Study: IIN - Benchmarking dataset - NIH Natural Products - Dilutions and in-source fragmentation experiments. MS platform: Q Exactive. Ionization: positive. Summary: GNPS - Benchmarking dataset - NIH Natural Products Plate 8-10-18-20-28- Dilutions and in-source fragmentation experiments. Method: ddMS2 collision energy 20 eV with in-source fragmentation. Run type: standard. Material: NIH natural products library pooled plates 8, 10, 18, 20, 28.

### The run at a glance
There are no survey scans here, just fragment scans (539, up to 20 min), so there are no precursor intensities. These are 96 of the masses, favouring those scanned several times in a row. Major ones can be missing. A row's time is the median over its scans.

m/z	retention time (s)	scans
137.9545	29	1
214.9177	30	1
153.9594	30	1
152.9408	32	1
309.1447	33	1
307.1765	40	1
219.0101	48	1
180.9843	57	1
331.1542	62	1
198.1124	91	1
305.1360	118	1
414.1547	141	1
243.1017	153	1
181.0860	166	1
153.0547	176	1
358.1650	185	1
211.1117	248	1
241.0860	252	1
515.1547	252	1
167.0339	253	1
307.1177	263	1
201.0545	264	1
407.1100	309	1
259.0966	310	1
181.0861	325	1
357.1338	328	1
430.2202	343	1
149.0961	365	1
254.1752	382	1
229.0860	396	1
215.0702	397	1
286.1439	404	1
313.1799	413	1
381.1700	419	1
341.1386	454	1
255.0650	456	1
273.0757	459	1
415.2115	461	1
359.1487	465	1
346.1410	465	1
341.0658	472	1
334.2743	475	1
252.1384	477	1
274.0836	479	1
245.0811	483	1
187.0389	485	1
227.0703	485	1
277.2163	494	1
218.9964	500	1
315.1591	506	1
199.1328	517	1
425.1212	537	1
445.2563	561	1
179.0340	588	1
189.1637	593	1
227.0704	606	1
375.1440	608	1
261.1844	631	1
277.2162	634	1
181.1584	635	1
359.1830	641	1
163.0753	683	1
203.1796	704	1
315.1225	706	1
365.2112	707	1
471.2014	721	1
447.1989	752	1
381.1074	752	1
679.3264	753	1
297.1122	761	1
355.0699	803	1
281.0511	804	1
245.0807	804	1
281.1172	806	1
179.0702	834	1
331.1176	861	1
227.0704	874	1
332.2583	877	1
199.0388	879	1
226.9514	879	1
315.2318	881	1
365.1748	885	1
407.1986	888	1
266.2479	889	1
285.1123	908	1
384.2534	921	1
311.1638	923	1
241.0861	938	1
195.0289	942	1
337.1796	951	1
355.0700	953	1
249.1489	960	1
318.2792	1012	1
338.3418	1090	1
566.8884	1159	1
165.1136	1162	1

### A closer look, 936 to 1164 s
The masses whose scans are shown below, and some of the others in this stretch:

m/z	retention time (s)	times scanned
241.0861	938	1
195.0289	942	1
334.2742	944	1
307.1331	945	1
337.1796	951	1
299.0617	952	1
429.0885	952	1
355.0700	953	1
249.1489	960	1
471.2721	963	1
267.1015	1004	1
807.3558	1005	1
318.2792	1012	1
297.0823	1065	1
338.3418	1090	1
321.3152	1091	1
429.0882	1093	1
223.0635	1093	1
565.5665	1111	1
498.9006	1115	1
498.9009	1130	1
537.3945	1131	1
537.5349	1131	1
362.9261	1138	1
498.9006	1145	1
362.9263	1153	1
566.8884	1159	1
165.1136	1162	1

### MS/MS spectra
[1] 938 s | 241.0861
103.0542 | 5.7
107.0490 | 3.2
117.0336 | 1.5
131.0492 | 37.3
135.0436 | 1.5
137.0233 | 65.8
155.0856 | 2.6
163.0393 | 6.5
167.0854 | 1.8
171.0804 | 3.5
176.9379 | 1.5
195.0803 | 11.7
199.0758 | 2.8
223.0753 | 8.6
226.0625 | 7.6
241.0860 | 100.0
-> C15H12O3, seen as [M+H]+. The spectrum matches 7-Hydroxyflavanone, O=C1CC(c2ccccc2)Oc2cc(O)ccc21 (MSI level 2). Alternative with the same formula: 2',4'-Dihydroxychalcone (O=C(C=Cc1ccccc1)c1ccc(O)cc1O).
Annotated peaks:
m/z 103.0542 C8H7+
m/z 107.0490 C7H7O+
m/z 117.0336 C8H5O+
m/z 131.0492 C9H7O+
m/z 135.0436 C8H7O2+
m/z 137.0233 C7H5O3+
m/z 155.0856 C12H11+ (loss of C3H2O3)
m/z 163.0393 C9H7O3+ (loss of C6H6)
m/z 167.0854 C13H11+ (loss of C2H2O3)
m/z 171.0804 C12H11O+ (loss of C3H2O2)
m/z 195.0803 C14H11O+ (loss of CH2O2)
m/z 199.0758 C13H11O2+ (loss of C2H2O)
m/z 223.0753 C15H11O2+ (loss of H2O)
m/z 226.0625 C14H10O3+•
m/z 241.0860 precursor

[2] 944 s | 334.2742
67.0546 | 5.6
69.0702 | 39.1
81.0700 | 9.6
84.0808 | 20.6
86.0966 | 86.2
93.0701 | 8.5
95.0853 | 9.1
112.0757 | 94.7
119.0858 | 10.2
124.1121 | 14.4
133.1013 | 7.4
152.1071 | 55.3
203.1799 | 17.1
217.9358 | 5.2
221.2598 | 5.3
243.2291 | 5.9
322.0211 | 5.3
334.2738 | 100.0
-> The ion is C21H36NO2+. Estimated probability 0.98.
Annotated peaks:
m/z 67.0546 C5H7+
m/z 69.0702 C5H9+
m/z 81.0700 C6H9+
m/z 84.0808 C5H10N+
m/z 86.0966 C5H12N+
m/z 93.0701 C7H9+
m/z 95.0853 C7H11+
m/z 112.0757 C6H10NO+
m/z 119.0858 C9H11+
m/z 124.1121 C8H14N+
m/z 133.1013 C10H13+
m/z 152.1071 C9H14NO+
m/z 203.1799 C15H23+
m/z 334.2738 precursor

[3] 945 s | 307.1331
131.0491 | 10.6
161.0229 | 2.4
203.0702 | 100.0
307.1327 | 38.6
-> Likely lonchocarpin, CC1(C)C=Cc2c(ccc(C(=O)C=Cc3ccccc3)c2O)O1 or a close isomer (C20H18O3, [M+H]+). Estimated probability 0.72. Class: Linear 1,3-diarylpropanoids.
Structure candidates for C20H18O3 [M+H]+, most likely first:
lonchocarpin, CC1(C)C=Cc2c(ccc(C(=O)C=Cc3ccccc3)c2O)O1: 0.13
other: 0.87
Annotated peaks:
m/z 131.0491 C9H7O+
m/z 203.0702 C12H11O3+
m/z 307.1327 precursor

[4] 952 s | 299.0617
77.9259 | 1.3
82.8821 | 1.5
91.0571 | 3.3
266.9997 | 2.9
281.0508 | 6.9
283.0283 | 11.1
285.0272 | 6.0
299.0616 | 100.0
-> Likely metal adduct ion. Estimated probability 0.52.

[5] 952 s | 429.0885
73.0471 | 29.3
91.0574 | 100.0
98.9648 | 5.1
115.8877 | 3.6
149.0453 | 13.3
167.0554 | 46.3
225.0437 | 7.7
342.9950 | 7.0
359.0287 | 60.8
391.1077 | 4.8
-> Likely siloxane background ion. Estimated probability 0.95.

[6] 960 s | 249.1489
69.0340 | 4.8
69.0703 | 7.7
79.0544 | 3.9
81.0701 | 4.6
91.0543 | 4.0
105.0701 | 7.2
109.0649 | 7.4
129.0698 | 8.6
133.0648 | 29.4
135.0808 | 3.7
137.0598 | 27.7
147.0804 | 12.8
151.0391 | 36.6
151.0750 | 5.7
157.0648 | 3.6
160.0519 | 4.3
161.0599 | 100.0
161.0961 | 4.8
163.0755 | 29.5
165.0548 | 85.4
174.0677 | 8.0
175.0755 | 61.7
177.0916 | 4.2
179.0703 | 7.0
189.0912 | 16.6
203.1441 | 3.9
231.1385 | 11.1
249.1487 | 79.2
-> The ion is C15H21O3+. Estimated probability 1.00.
Annotated peaks:
m/z 69.0340 C4H5O+
m/z 69.0703 C5H9+
m/z 81.0701 C6H9+
m/z 105.0701 C8H9+
m/z 109.0649 C7H9O+
m/z 129.0698 C10H9+
m/z 133.0648 C9H9O+
m/z 137.0598 C8H9O2+
m/z 147.0804 C10H11O+
m/z 151.0391 C8H7O3+ (loss of C7H14)
m/z 151.0750 C9H11O2+ (loss of C6H10O)
m/z 161.0599 C10H9O2+ (loss of C5H12O)
m/z 161.0961 C11H13O+ (loss of C4H8O2)
m/z 163.0755 C10H11O2+ (loss of C5H10O)
m/z 165.0548 C9H9O3+ (loss of C6H12)
m/z 175.0755 C11H11O2+ (loss of C4H10O)
m/z 177.0916 C11H13O2+ (loss of C4H8O)
m/z 179.0703 C10H11O3+ (loss of C5H10)
m/z 189.0912 C12H13O2+ (loss of C3H8O)
m/z 231.1385 C15H19O2+ (loss of H2O)
m/z 249.1487 precursor

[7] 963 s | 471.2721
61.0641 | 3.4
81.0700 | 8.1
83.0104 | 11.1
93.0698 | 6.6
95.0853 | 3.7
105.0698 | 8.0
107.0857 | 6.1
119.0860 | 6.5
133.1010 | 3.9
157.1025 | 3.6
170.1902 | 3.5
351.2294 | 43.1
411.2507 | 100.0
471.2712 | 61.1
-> C26H40NaO6+; most likely C26H40O6 as [M+Na]+. No structure assigned. Estimated probability 0.99.
Annotated peaks:
m/z 81.0700 C6H9+
m/z 83.0104 C2H4NaO2+
m/z 93.0698 C7H9+
m/z 105.0698 C8H9+
m/z 107.0857 C8H11+
m/z 119.0860 C9H11+
m/z 351.2294 C22H32NaO2+
m/z 411.2507 C24H36NaO4+ (loss of C2H4O2)
m/z 471.2712 precursor

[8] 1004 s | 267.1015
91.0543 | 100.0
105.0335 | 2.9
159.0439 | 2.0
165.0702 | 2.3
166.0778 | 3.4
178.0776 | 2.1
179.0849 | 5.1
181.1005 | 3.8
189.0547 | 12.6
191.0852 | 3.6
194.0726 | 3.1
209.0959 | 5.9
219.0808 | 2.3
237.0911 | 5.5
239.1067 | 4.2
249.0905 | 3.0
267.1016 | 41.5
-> The ion is C17H15O3+. Estimated probability 0.99.
Annotated peaks:
m/z 91.0543 C7H7+
m/z 179.0849 C14H11+ (loss of C3H4O3)
m/z 189.0547 C11H9O3+ (loss of C6H6)
m/z 209.0959 C15H13O+ (loss of C2H2O2)
m/z 237.0911 C16H13O2+ (loss of CH2O)
m/z 239.1067 C16H15O2+ (loss of CO)
m/z 267.1016 precursor

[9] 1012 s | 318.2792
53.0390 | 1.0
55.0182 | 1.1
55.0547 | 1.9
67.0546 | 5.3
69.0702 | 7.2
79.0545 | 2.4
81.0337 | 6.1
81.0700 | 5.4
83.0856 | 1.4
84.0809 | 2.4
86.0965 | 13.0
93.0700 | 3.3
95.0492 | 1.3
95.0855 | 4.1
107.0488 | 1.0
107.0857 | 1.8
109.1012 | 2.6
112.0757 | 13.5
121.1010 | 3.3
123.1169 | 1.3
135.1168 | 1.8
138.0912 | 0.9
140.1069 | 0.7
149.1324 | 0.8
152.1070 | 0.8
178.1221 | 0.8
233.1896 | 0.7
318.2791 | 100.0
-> The ion is C21H36NO+. Estimated probability 1.00.
Annotated peaks:
m/z 53.0390 C4H5+
m/z 55.0182 C3H3O+
m/z 55.0547 C4H7+
m/z 67.0546 C5H7+
m/z 69.0702 C5H9+
m/z 79.0545 C6H7+
m/z 81.0337 C5H5O+
m/z 81.0700 C6H9+
m/z 83.0856 C6H11+
m/z 84.0809 C5H10N+
m/z 86.0965 C5H12N+
m/z 93.0700 C7H9+
m/z 95.0492 C6H7O+
m/z 95.0855 C7H11+
m/z 107.0488 C7H7O+
m/z 107.0857 C8H11+
m/z 109.1012 C8H13+
m/z 112.0757 C6H10NO+
m/z 121.1010 C9H13+
m/z 123.1169 C9H15+
m/z 135.1168 C10H15+
m/z 138.0912 C8H12NO+
m/z 140.1069 C8H14NO+
m/z 149.1324 C11H17+
m/z 152.1070 C9H14NO+
m/z 178.1221 C11H16NO+
m/z 233.1896 C16H25O+ (loss of C5H11N)
m/z 318.2791 precursor

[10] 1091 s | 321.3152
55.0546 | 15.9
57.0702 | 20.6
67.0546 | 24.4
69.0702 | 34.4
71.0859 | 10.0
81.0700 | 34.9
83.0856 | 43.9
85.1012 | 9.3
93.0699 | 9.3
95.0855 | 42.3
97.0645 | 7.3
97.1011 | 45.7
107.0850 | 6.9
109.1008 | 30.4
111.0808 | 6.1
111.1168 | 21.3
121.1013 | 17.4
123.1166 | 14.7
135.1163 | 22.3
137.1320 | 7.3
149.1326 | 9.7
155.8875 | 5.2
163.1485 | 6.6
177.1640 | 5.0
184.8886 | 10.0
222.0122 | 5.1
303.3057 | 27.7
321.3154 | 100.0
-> The ion is C22H41O+. Estimated probability 1.00.
Annotated peaks:
m/z 55.0546 C4H7+
m/z 57.0702 C4H9+
m/z 67.0546 C5H7+
m/z 69.0702 C5H9+
m/z 71.0859 C5H11+
m/z 81.0700 C6H9+
m/z 83.0856 C6H11+
m/z 85.1012 C6H13+
m/z 93.0699 C7H9+
m/z 95.0855 C7H11+
m/z 97.0645 C6H9O+
m/z 97.1011 C7H13+
m/z 107.0850 C8H11+
m/z 109.1008 C8H13+
m/z 111.0808 C7H11O+
m/z 111.1168 C8H15+
m/z 121.1013 C9H13+
m/z 123.1166 C9H15+
m/z 135.1163 C10H15+
m/z 137.1320 C10H17+
m/z 149.1326 C11H17+
m/z 163.1485 C12H19+
m/z 177.1640 C13H21+
m/z 321.3154 precursor

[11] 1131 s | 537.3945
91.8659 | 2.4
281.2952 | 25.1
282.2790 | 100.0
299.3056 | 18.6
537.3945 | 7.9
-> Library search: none. Formula candidates: C27H57N2O6S+ 0.16.

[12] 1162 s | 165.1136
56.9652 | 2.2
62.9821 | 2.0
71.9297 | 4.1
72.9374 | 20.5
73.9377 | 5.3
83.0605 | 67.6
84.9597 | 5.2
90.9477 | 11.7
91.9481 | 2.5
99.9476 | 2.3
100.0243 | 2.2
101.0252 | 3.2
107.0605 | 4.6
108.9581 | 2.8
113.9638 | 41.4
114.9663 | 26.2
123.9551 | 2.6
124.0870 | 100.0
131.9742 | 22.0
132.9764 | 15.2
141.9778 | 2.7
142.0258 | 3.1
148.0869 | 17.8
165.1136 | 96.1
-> Ion formula probably C8H13N4+. Estimated probability 0.80.
Annotated peaks:
m/z 83.0605 C4H7N2+ (loss of C4H6N2)
m/z 107.0605 C6H7N2+ (loss of C2H6N2)
m/z 124.0870 C6H10N3+ (loss of C2H3N)
m/z 148.0869 C8H10N3+ (loss of NH3)
m/z 165.1136 precursor

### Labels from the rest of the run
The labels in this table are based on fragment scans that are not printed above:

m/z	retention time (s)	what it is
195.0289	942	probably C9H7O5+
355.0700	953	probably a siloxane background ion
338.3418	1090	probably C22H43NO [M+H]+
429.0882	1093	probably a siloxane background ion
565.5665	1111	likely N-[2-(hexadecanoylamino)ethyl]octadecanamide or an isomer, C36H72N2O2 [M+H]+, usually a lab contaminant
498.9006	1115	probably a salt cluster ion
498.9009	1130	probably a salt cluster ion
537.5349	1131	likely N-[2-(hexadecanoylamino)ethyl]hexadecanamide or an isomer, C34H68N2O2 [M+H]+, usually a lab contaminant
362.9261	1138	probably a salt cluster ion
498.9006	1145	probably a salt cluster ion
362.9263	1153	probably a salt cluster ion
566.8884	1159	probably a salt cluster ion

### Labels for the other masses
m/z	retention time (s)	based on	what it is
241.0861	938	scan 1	putatively 7-Hydroxyflavanone or an isomer, C15H12O3 [M+H]+
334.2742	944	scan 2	C21H36NO2+
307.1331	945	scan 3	likely lonchocarpin or an isomer, C20H18O3 [M+H]+
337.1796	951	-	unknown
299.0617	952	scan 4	probably a metal adduct ion
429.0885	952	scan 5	probably a siloxane background ion
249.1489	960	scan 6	C15H21O3+
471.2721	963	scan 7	probably C26H40O6 [M+Na]+
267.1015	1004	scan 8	C17H15O3+
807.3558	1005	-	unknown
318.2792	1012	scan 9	C21H36NO+
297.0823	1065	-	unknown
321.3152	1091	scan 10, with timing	probably [M+H-NH3]+ of the molecule that gives 338.3418 (C22H43NO)
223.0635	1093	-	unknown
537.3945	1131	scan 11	unknown
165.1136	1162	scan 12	tentatively C8H13N4+

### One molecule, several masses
- At 1090 s, 2 masses probably come from one molecule, C22H43NO: 338.3418 [M+H]+ and 321.3152 [M+H-NH3]+.